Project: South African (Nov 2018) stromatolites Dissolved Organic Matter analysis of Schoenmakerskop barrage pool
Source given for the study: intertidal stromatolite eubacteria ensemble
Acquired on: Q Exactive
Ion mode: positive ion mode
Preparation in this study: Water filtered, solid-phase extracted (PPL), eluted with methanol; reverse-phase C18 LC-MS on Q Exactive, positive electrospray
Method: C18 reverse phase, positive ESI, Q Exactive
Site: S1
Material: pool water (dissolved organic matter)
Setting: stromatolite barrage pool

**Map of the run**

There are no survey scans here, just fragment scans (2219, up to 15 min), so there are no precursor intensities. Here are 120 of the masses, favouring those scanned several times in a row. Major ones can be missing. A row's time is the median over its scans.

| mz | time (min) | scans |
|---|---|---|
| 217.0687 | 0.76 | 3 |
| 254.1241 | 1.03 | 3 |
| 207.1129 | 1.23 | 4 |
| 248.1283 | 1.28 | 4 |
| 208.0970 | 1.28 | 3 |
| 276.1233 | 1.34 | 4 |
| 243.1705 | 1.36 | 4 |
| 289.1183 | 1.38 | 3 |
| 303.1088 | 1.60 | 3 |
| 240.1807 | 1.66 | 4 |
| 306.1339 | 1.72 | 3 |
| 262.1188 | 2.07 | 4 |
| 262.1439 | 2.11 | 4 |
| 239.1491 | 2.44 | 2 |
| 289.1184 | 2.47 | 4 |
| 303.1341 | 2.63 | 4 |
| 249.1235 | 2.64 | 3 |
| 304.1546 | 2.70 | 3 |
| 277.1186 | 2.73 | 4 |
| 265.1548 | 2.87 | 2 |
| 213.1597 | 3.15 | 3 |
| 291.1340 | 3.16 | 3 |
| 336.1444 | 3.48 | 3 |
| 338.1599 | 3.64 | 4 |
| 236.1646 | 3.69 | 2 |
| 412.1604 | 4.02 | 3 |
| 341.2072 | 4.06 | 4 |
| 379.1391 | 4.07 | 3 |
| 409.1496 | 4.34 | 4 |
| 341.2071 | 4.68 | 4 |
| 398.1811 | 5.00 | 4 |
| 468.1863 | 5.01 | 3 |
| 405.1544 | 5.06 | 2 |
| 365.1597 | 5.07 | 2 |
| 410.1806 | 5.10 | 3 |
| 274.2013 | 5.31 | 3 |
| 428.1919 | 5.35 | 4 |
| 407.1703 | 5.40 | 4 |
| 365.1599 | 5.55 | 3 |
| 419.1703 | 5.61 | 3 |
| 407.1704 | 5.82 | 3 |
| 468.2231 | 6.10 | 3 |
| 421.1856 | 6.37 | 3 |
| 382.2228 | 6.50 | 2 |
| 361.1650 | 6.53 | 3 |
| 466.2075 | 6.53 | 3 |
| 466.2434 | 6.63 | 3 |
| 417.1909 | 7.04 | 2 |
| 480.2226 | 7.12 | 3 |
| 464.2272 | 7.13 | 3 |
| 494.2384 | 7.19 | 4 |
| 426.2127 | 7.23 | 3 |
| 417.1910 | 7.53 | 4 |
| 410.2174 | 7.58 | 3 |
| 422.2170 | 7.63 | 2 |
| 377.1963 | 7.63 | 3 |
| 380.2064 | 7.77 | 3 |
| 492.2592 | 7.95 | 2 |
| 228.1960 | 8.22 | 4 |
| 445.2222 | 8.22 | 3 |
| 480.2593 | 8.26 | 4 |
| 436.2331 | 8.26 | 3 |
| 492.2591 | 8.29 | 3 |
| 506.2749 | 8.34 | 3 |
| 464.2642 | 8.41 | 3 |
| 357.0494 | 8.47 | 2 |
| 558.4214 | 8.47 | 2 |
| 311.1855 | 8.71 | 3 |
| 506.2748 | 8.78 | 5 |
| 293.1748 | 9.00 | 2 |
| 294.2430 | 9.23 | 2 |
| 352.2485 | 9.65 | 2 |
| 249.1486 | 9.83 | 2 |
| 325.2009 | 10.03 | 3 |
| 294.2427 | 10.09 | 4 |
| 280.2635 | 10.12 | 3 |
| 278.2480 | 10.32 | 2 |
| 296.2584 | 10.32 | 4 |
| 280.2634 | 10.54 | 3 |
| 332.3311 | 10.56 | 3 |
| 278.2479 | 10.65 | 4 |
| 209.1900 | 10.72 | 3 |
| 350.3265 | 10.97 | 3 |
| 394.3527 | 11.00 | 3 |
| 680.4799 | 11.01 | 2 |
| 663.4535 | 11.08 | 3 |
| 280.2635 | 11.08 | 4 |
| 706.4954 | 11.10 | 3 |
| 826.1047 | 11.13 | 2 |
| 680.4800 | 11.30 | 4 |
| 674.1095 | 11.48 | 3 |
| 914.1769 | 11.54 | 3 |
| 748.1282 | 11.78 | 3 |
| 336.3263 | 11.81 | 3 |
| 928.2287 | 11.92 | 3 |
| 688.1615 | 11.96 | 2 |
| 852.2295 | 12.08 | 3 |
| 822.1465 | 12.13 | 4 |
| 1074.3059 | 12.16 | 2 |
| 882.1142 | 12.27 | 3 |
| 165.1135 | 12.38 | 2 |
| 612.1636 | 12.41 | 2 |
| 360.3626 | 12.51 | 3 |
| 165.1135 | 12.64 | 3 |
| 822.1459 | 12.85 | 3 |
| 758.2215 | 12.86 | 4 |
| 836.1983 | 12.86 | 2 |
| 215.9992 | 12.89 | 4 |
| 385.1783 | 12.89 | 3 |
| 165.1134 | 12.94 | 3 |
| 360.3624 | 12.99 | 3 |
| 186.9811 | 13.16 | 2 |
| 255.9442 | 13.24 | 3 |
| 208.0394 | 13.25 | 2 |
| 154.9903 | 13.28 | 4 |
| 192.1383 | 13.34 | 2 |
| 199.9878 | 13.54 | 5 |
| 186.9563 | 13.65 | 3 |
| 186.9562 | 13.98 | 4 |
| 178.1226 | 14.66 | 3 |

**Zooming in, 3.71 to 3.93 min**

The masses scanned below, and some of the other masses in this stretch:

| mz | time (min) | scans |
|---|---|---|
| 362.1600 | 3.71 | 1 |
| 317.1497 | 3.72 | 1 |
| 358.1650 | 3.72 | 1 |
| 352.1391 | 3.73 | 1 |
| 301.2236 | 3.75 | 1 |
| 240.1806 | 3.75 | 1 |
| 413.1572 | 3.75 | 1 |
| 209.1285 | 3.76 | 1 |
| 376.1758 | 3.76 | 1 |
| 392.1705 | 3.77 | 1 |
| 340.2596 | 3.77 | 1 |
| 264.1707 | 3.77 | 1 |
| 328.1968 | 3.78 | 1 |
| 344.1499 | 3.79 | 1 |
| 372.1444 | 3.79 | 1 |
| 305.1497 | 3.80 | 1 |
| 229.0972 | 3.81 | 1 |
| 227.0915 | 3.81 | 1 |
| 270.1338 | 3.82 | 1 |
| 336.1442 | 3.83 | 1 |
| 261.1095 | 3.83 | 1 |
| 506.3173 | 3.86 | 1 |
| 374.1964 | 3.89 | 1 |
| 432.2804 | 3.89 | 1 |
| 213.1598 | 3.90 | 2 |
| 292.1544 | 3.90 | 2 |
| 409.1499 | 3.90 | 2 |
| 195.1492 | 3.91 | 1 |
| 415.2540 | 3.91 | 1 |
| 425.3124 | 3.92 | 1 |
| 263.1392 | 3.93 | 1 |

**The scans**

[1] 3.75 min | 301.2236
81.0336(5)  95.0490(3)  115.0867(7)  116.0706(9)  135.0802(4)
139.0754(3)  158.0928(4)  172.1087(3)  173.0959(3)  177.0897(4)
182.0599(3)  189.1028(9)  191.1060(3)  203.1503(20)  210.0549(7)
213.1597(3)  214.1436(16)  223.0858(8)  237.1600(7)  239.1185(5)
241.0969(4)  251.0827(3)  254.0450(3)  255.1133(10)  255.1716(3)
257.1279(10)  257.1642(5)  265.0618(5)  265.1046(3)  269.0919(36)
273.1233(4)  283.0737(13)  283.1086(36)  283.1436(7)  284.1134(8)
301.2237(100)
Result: Low-mass fragments fit 158.0928 C6H12N3O2+, 135.0802 C9H11O+, 116.0706 C5H10NO2+, 115.0867 C5H11N2O+, 95.0490 C6H7O+, 81.0336 C5H5O+. No confident formula. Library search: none.

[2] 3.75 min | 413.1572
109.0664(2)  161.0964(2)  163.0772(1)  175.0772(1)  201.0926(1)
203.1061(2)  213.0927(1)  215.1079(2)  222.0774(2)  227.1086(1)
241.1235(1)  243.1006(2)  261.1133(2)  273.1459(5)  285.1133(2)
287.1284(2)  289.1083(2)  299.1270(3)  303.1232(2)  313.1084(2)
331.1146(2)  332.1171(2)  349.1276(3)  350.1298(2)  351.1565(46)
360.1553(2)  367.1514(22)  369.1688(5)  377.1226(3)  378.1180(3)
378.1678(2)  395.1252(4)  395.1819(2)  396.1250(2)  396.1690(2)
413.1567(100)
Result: Likely formula C21H26O7 ([M+Na]+, ion C21H26NaO7+).
Fragment ions: 243.1006 = C15H15O3+ | 273.1459 = C15H22NaO3+ | 299.1270 = C18H19O4+ | 303.1232 = C17H19O5+ | 331.1146 = C16H20NaO6+ | 349.1276 = C18H21O7+ | 351.1565 = C20H24NaO4+ | 367.1514 = C20H24NaO5+ | 413.1567 = C21H26NaO7+ precursor

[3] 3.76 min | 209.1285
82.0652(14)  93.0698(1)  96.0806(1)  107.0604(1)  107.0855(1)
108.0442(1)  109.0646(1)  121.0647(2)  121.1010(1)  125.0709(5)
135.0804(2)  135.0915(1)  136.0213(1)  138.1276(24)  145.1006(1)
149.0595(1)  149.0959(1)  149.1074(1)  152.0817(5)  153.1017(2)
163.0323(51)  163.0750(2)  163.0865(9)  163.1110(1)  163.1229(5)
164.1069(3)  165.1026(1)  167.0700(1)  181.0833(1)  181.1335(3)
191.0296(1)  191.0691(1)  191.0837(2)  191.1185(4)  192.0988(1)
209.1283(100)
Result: Ion formula probably C11H17N2O2+.

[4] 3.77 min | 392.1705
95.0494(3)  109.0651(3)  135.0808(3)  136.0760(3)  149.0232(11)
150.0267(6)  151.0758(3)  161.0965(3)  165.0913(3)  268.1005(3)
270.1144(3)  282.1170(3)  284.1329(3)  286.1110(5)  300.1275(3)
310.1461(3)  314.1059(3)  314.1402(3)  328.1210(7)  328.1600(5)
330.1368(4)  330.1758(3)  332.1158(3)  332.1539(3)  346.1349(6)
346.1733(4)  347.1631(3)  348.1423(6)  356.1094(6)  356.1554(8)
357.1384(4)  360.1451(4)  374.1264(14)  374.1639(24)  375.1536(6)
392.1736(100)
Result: Losses from the precursor: CH4O to 360.1451. Low-mass fragments fit 165.0913 C10H13O2+, 136.0760 C8H10NO+, 135.0808 C9H11O+, 109.0651 C7H9O+, 95.0494 C6H7O+. No confident formula. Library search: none.

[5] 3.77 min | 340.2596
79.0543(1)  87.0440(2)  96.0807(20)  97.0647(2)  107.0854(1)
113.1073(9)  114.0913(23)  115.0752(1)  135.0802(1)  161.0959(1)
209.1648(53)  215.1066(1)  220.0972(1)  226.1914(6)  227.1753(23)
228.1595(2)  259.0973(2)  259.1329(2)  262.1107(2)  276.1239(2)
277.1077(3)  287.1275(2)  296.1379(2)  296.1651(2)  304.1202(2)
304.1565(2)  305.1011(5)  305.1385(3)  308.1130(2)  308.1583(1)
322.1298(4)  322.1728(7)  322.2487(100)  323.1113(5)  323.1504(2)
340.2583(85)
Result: Tentatively O=C1CCCCCNC(=O)CCCCCNC(=O)CCCCCN1 (C18H33N3O3, [M+H]+). Class: Lactams.
Possible structures (probability): O=C1CCCCCNC(=O)CCCCCNC(=O)CCCCCN1 as [M+H]+: 68% | 6-[6-(6-aminohexanoylamino)hexanoylamino]hexanoic acid, NCCCCCC(=O)NCCCCCC(=O)NCCCCCC(=O)O as [M+H-H2O]+: 3% | none of these: 29%
Fragment ions: 96.0807 = C6H10N+ | 113.1073 = C6H13N2+ | 114.0913 = C6H12NO+ | 209.1648 = C12H21N2O+ | 226.1914 = C12H24N3O+ | 227.1753 = C12H23N2O2+ | 322.2487 = C18H32N3O2+ | 340.2583 = C18H34N3O3+ precursor

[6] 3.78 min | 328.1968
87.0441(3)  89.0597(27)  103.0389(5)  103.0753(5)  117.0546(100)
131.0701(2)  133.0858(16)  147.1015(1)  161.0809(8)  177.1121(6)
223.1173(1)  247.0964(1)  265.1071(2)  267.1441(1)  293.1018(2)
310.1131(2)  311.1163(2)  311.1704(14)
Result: Likely COC(=O)COCCOCCOCCOCCOCCO (C13H26O8, [M+NH4]+). Class: Carboxylic acids and derivatives.
Possible structures for C13H26O8 [M+NH4]+ (probability): COC(=O)COCCOCCOCCOCCOCCO: 73% | none of these: 27%
Fragment ions: 89.0597 = C4H9O2+ from *CCOCCO | 103.0389 = C4H7O3+ | 103.0753 = C5H11O2+ | 117.0546 = C5H9O3+ | 133.0858 = C6H13O3+ from *CCOCCOCCO | 161.0809 = C7H13O4+ | 177.1121 = C8H17O4+ from *CCOCCOCCOCCO | 311.1704 = C13H27O8+

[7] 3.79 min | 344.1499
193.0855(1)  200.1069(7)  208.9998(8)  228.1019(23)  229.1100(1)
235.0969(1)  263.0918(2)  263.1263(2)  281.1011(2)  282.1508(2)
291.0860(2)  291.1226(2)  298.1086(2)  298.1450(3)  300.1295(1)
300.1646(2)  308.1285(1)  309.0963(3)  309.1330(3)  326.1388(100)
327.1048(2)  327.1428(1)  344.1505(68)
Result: Ion formula probably C19H22NO5+.
Fragment ions: 200.1069 = C13H14NO+ | 228.1019 = C14H14NO2+ | 326.1388 = C19H20NO4+ | 344.1505 = C19H22NO5+ precursor

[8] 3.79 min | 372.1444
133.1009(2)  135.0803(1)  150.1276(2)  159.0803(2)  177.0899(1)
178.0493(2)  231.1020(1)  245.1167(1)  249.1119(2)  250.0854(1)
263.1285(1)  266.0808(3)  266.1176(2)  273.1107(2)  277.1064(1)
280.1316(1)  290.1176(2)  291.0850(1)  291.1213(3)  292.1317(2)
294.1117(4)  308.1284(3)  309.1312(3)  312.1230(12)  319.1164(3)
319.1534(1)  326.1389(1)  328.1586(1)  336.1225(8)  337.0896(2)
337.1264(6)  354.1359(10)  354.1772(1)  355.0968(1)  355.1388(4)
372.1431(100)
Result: Likely formula C20H21NO6 ([M+H]+, ion C20H22NO6+).
Fragment ions: 133.1009 = C10H13+ | 135.0803 = C9H11O+ | 150.1276 = C10H16N+ | 159.0803 = C11H11O+ | 178.0493 = C9H8NO3+ | 231.1020 = C14H15O3+ | 245.1167 = C15H17O3+ | 249.1119 = C14H17O4+ | 250.0854 = C16H12NO2+ | 263.1285 = C15H19O4+ | 266.0808 = C16H12NO3+ | 266.1176 = C17H16NO2+ | 277.1064 = C15H17O5+ | 290.1176 = C19H16NO2+ | 294.1117 = C18H16NO3+ | 308.1284 = C19H18NO3+ | 312.1230 = C18H18NO4+ | 326.1389 = C19H20NO4+ | 336.1225 = C20H18NO4+ | 372.1431 = C20H22NO6+ precursor

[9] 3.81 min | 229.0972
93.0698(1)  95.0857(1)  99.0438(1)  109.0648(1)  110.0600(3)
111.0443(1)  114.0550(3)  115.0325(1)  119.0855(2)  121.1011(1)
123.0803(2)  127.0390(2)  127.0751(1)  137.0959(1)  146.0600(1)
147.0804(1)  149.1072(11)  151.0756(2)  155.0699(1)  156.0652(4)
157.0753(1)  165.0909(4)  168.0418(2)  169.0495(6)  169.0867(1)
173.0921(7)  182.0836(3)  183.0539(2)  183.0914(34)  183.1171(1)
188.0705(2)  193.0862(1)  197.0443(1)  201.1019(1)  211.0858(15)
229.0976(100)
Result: Likely formula C13H12N2O2 ([M+H]+, ion C13H13N2O2+).
Fragment ions: 99.0438 = C5H7O2+ | 110.0600 = C6H8NO+ | 114.0550 = C5H8NO2+ | 119.0855 = C9H11+ | 146.0600 = C9H8NO+ | 151.0756 = C9H11O2+ | 183.0914 = C12H11N2+ | 188.0705 = C11H10NO2+ | 211.0858 = C13H11N2O+ | 229.0976 = C13H13N2O2+ precursor

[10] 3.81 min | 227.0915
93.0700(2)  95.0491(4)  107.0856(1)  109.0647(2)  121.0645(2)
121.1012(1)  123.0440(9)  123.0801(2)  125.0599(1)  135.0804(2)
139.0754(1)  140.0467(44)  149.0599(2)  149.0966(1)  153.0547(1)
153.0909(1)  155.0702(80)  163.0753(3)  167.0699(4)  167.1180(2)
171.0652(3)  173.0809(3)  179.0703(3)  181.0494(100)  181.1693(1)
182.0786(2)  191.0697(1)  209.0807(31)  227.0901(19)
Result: [M+H]+ of C11H14O5; a weak lead is COc1cc(C(=O)CCO)cc(OC)c1O or something close to it. Class: Organooxygen compounds.
Possible structures for C11H14O5 [M+H]+ (probability): COc1cc(C(=O)CCO)cc(OC)c1O: 40% | none of these: 60%
Fragment ions: 123.0440 = C7H7O2+ | 140.0467 = C7H8O3+• | 155.0702 = C8H11O3+ | 181.0494 = C9H9O4+ | 209.0807 = C11H13O4+ | 227.0901 = C11H15O5+ precursor

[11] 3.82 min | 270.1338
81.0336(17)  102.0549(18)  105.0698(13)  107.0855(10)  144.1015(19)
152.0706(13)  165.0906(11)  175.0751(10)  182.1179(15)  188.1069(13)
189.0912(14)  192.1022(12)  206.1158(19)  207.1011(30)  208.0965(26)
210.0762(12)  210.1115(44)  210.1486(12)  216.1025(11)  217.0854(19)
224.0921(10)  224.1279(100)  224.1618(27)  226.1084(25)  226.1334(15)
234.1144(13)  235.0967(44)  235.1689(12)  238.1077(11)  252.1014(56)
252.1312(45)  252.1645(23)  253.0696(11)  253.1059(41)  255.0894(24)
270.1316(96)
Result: Composition C13H20NO5+; not identified further.
Fragment ions: 81.0336 = C5H5O+ | 102.0549 = C4H8NO2+ | 105.0698 = C8H9+ | 107.0855 = C8H11+ | 144.1015 = C7H14NO2+ | 152.0706 = C8H10NO2+ | 165.0906 = C10H13O2+ | 175.0751 = C11H11O2+ | 182.1179 = C10H16NO2+ | 188.1069 = C12H14NO+ | 189.0912 = C12H13O2+ | 192.1022 = C11H14NO2+ | 207.1011 = C12H15O3+ | 208.0965 = C11H14NO3+ | 210.0762 = C10H12NO4+ | 210.1115 = C11H16NO3+ | 216.1025 = C13H14NO2+ | 217.0854 = C13H13O3+ | 224.0921 = C11H14NO4+ | 224.1279 = C12H18NO3+ | 235.0967 = C13H15O4+ | 238.1077 = C12H16NO4+ | 253.1059 = C13H17O5+ | 270.1316 = C13H20NO5+ precursor

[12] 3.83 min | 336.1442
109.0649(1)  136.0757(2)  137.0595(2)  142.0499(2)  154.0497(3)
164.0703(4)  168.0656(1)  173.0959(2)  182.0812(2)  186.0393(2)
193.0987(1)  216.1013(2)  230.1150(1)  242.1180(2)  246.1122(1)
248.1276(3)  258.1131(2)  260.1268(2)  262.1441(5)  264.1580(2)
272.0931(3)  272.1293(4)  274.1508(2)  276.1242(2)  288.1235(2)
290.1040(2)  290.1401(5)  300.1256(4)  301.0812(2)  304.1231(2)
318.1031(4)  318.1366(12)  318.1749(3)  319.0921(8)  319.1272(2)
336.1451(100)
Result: Losses from the precursor: C2H2O3 to 262.1441. Low-mass fragments fit 168.0656 C8H10NO3+, 154.0497 C7H8NO3+, 142.0499 C6H8NO3+, 137.0595 C8H9O2+, 136.0757 C8H10NO+, 109.0649 C7H9O+. Commonly read as 136.0757 (tyrosine immonium), though other structures fit. No confident formula. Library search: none.

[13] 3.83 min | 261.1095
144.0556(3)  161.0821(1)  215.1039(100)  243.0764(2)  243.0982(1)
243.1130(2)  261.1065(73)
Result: Losses from the precursor: CH2O2 to 215.1039. Formula candidates: C10H22KO5+ 0.11. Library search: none.

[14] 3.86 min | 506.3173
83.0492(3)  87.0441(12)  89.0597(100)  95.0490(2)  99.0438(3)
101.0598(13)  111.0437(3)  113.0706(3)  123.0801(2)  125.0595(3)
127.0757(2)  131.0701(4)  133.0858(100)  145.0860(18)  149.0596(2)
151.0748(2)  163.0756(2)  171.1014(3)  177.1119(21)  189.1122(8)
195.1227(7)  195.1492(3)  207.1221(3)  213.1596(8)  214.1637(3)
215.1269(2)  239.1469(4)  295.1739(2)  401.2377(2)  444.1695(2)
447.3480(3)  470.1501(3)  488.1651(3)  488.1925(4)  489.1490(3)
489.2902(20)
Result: Likely formula C21H44O12 ([M+NH4]+, ion C21H48NO12+).
Possible structures for C21H44O12 [M+NH4]+ (probability): OCCOCCOCCOCCOCCOCC(O)COCCOCCOCCOCCO (in silico): 6% | OCCOCCOCCOCCOCCOCCOCC(O)COCCOCCOCCO (in silico): 6% | none of these: 88%
Fragment ions: 87.0441 = C4H7O2+ | 89.0597 = C4H9O2+ | 101.0598 = C5H9O2+ | 133.0858 = C6H13O3+ | 145.0860 = C7H13O3+ | 177.1119 = C8H17O4+ | 189.1122 = C9H17O4+ | 195.1227 = C8H19O5+ | 489.2902 = C21H45O12+

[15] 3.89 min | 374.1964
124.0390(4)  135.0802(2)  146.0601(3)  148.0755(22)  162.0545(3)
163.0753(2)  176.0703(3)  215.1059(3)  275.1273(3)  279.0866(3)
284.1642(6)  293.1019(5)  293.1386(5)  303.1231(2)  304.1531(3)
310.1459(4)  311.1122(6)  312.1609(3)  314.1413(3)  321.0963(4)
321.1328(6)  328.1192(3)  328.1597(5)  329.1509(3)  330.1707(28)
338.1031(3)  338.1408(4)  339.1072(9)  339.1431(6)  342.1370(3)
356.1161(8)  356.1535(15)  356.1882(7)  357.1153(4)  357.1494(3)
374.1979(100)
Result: Ion formula probably C21H28NO5+.

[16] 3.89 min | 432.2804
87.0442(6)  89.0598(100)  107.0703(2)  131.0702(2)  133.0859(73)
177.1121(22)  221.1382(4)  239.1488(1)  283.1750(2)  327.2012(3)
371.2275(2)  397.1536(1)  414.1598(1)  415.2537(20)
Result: Likely Nonaethylene glycol, OCCOCCOCCOCCOCCOCCOCCOCCOCCO (C18H38O10, [M+NH4]+). Class: Organooxygen compounds.
Possible structures for C18H38O10 [M+NH4]+ (probability): Nonaethylene glycol, OCCOCCOCCOCCOCCOCCOCCOCCOCCO: 88% | none of these: 12%
Fragment ions: 87.0442 = C4H7O2+ | 89.0598 = C4H9O2+ from *CCOCCO | 133.0859 = C6H13O3+ from *CCOCCOCCO | 177.1121 = C8H17O4+ from *CCOCCOCCOCCO | 415.2537 = C18H39O10+

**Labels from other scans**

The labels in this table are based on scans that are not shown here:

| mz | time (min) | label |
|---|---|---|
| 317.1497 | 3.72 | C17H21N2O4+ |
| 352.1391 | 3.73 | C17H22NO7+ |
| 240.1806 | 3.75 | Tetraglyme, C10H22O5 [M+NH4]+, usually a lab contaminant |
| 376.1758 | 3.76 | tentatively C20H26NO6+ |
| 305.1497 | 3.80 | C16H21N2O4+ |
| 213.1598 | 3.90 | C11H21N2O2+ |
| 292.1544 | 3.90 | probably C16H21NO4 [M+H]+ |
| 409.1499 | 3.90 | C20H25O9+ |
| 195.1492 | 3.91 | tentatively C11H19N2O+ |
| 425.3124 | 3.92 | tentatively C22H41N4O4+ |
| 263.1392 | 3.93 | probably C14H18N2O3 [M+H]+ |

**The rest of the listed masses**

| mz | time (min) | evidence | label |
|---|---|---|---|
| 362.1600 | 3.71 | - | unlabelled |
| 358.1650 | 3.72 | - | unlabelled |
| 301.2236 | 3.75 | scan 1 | unlabelled |
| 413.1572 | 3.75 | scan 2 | probably C21H26O7 [M+Na]+ |
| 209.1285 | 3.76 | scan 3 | tentatively C11H17N2O2+ |
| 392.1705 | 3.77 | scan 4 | unlabelled |
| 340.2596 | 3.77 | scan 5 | tentatively O=C1CCCCCNC(=O)CCCCCNC(=O)CCCCCN1, C18H33N3O3 [M+H]+, usually a lab contaminant |
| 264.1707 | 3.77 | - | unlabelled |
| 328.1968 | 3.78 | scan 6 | likely COC(=O)COCCOCCOCCOCCOCCO, C13H26O8 [M+NH4]+, usually a lab contaminant |
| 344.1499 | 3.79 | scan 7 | tentatively C19H22NO5+ |
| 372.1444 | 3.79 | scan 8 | probably C20H21NO6 [M+H]+ |
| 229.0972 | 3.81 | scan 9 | probably C13H12N2O2 [M+H]+ |
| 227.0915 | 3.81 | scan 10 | tentatively COc1cc(C(=O)CCO)cc(OC)c1O or an isomer, C11H14O5 [M+H]+ |
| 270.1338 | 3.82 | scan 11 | C13H20NO5+ |
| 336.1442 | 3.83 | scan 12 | unlabelled |
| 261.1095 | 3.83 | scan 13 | unlabelled |
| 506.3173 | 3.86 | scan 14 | probably C21H44O12 [M+NH4]+ |
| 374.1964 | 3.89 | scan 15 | tentatively C21H28NO5+ |
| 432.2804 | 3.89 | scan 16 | likely Nonaethylene glycol, C18H38O10 [M+NH4]+, usually a lab contaminant |
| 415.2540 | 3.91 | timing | probably [M+H]+ of the molecule that gives 432.2804 (likely Nonaethylene glycol), usually a lab contaminant |

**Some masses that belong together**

- At 3.89 min, 2 masses probably come from one molecule, likely Nonaethylene glycol (C18H38O10), usually a lab contaminant: 432.2804 [M+NH4]+ and 415.2540 [M+H]+.